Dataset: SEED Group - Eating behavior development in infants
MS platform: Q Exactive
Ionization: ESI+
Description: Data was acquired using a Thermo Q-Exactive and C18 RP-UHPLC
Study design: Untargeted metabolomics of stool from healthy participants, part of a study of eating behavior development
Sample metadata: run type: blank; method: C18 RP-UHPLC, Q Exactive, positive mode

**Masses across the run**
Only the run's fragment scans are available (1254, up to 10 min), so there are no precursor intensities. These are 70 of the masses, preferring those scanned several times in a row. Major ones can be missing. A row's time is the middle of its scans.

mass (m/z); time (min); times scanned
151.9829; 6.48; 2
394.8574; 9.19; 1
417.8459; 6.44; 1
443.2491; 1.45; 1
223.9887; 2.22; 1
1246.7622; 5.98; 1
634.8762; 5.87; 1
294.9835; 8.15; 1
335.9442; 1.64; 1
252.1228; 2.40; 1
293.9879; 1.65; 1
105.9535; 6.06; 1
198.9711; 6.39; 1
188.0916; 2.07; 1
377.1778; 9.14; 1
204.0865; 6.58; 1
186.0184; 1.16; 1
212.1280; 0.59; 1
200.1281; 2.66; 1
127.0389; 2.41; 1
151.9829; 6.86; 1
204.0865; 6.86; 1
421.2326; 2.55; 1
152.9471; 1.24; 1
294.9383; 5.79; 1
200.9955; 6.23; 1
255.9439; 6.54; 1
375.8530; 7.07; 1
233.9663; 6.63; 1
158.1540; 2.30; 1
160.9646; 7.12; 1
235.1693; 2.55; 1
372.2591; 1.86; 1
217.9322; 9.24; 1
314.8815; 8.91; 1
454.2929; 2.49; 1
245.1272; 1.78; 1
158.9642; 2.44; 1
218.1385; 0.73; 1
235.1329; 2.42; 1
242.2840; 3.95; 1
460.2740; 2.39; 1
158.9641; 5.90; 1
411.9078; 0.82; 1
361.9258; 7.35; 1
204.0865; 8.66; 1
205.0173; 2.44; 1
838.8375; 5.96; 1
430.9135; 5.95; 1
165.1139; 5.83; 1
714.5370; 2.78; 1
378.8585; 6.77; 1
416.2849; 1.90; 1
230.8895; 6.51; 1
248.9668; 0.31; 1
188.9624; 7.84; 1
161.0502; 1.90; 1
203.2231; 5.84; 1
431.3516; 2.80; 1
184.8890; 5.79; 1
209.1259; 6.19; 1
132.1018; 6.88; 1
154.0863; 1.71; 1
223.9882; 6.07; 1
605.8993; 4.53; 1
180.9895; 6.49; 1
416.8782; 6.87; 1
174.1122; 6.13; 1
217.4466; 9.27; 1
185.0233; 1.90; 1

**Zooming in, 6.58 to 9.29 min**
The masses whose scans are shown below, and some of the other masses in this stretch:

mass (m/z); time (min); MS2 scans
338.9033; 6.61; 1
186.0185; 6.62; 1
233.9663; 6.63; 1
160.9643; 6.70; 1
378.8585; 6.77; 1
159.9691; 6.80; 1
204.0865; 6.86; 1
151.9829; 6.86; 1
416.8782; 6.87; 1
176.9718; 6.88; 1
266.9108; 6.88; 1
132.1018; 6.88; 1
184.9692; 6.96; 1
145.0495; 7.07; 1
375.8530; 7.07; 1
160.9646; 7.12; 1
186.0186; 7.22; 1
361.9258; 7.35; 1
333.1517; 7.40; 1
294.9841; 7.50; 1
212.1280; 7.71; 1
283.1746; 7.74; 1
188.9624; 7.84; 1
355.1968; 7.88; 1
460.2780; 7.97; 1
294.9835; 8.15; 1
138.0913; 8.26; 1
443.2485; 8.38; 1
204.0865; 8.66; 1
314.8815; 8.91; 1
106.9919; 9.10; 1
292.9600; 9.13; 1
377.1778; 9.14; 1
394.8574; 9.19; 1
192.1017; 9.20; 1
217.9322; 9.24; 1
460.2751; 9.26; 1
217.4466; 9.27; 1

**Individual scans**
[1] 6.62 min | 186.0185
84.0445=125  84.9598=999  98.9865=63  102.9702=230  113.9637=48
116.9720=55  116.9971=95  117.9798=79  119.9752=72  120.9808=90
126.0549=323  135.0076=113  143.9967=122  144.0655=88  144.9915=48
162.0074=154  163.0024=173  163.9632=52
Probably not a sample metabolite as such: calcium adduct ion, CaC4H8N3O3+. Estimated probability 0.61.

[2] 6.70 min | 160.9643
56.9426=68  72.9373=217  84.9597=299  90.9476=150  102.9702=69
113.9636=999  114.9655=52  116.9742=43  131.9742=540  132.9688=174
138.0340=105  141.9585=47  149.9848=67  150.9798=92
Likely inorganic or metal-containing ion. Estimated probability 0.80.

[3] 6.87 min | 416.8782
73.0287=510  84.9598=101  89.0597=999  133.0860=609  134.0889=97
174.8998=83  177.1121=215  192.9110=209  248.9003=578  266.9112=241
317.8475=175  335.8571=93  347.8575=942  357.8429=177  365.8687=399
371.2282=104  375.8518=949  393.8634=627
Likely inorganic or metal-containing ion. Estimated probability 0.80.

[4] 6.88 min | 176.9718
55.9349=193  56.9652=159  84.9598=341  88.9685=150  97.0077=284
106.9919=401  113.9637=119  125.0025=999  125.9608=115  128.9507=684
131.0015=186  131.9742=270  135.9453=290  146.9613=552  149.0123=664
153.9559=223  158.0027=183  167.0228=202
Likely inorganic or metal-containing ion. Estimated probability 0.80.

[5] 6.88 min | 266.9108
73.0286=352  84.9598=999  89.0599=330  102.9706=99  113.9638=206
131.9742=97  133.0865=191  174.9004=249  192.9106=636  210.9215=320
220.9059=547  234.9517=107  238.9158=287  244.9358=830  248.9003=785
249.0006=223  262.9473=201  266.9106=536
Likely inorganic or metal-containing ion. Estimated probability 0.80.

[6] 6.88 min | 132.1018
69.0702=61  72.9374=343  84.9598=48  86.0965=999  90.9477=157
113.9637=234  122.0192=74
C6H14NO2+; most likely C6H13NO2 as [M+H]+. No structure assigned. Estimated probability 0.98. Likely class: Carboxylic acids and derivatives.
Chance of each structure for C6H13NO2 [M+H]+:
  Leucine, CC(C)CC(N)C(=O)O 14%
  Isoleucine, CCC(C)C(N)C(=O)O 12%
  Norleucine, CCCCC(N)C(=O)O 5%
  none of these 69%
Peak assignments:
  m/z 69.0702 C5H9+ (CH5NO2 lost)
  m/z 86.0965 C5H12N+ (CH2O2 lost)

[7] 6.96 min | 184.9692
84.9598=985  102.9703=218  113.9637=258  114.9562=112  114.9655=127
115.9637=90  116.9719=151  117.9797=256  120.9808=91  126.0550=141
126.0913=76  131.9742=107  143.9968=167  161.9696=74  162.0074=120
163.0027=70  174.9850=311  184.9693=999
Not annotated.

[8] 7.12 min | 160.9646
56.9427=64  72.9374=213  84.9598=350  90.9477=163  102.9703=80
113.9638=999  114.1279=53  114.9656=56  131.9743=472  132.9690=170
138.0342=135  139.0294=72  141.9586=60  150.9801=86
Likely inorganic or metal-containing ion. Estimated probability 0.80.

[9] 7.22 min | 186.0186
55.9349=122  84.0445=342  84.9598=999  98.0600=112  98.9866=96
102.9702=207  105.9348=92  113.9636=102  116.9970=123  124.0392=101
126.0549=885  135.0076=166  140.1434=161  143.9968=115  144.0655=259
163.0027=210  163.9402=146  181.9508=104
Unknown.

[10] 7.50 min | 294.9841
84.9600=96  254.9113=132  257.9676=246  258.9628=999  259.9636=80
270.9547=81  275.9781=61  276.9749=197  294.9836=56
Likely inorganic or metal-containing ion. Estimated probability 0.80.

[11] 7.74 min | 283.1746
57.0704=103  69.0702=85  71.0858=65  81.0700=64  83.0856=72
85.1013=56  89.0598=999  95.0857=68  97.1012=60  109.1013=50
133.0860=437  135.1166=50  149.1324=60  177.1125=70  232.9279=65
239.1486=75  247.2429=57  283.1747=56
The ion is C12H27O7+. Estimated probability 1.00. Likely class: Organooxygen compounds. Possibly formed in the source.
Peak assignments:
  m/z 57.0704 C4H9+
  m/z 69.0702 C5H9+
  m/z 71.0858 C5H11+
  m/z 81.0700 C6H9+
  m/z 83.0856 C6H11+
  m/z 85.1013 C6H13+
  m/z 89.0598 C4H9O2+
  m/z 95.0857 C7H11+
  m/z 97.1012 C7H13+
  m/z 109.1013 C8H13+
  m/z 133.0860 C6H13O3+
  m/z 135.1166 C10H15+
  m/z 149.1324 C11H17+
  m/z 177.1125 C8H17O4+
  m/z 239.1486 C10H23O6+ (C2H4O lost)
  m/z 283.1747 C12H27O7+ precursor

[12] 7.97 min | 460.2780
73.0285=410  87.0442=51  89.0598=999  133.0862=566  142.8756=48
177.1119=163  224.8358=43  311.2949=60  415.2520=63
C19H42NO11+; most likely C19H38O11 as [M+NH4]+. No structure assigned. Estimated probability 0.95. Likely class: Carboxylic acids and derivatives.
Chance of each structure for C19H38O11 [M+NH4]+:
  O=COCCOCCOCCOCCOCCOCCOCCOCCOCCO (in silico) 21%
  none of these 79%
Peak assignments:
  m/z 73.0285 C3H5O2+
  m/z 87.0442 C4H7O2+
  m/z 89.0598 C4H9O2+
  m/z 133.0862 C6H13O3+
  m/z 177.1119 C8H17O4+
  m/z 415.2520 C18H39O10+ (CH3NO lost)

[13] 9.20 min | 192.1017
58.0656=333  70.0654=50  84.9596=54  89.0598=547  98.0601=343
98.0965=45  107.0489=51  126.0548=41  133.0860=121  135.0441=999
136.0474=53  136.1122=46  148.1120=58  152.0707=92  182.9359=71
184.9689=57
The ion is C11H14NO2+. Estimated probability 0.94.
Peak assignments:
  m/z 58.0656 C3H8N+
  m/z 70.0654 C4H8N+
  m/z 98.0601 C5H8NO+ (C6H6O lost)
  m/z 107.0489 C7H7O+ (C4H7NO lost)
  m/z 126.0548 C6H8NO2+ (C5H6 lost)
  m/z 135.0441 C8H7O2+ (C3H7N lost)
  m/z 136.1122 C9H14N+ (C2O2 lost)
  m/z 148.1120 C10H14N+ (CO2 lost)
  m/z 152.0707 C8H10NO2+ (C3H4 lost)

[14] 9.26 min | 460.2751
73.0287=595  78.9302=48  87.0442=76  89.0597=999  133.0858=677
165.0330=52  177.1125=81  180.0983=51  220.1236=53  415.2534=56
C19H42NO11+; most likely C19H38O11 as [M+NH4]+. No structure assigned. Estimated probability 0.96. Likely class: Carboxylic acids and derivatives.
Chance of each structure for C19H38O11 [M+NH4]+:
  O=COCCOCCOCCOCCOCCOCCOCCOCCOCCO (in silico) 21%
  none of these 79%
Peak assignments:
  m/z 73.0287 C3H5O2+
  m/z 87.0442 C4H7O2+
  m/z 89.0597 C4H9O2+
  m/z 133.0858 C6H13O3+
  m/z 177.1125 C8H17O4+
  m/z 415.2534 C18H39O10+ (CH3NO lost)

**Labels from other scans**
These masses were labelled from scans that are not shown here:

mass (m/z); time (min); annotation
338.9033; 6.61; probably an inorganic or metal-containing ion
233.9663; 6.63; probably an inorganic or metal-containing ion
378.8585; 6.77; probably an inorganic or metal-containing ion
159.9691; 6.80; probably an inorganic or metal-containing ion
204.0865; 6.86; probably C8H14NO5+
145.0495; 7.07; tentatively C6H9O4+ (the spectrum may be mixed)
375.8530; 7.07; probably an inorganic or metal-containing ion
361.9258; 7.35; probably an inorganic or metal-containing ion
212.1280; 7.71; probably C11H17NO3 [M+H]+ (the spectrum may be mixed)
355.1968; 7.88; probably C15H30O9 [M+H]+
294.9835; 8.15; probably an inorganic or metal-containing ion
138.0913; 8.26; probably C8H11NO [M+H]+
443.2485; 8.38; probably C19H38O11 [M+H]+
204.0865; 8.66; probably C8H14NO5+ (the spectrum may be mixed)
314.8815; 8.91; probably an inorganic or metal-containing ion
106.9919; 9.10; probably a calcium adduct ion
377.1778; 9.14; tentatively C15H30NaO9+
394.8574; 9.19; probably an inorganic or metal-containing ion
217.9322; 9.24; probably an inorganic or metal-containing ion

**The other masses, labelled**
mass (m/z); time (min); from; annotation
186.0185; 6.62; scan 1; probably a calcium adduct ion
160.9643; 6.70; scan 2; probably an inorganic or metal-containing ion
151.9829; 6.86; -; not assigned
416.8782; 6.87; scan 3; probably an inorganic or metal-containing ion
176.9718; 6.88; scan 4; probably an inorganic or metal-containing ion
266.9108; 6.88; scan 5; probably an inorganic or metal-containing ion
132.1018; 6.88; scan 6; probably C6H13NO2 [M+H]+
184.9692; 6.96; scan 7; not assigned
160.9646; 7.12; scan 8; probably an inorganic or metal-containing ion
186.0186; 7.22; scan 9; not assigned
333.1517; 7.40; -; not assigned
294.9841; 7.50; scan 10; probably an inorganic or metal-containing ion
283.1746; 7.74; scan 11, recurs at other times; C12H27O7+ (perhaps background, or a peak's tail)
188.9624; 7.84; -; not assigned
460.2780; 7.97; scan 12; probably C19H38O11 [M+NH4]+
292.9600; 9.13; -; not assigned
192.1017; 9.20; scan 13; C11H14NO2+
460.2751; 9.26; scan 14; probably C19H38O11 [M+NH4]+
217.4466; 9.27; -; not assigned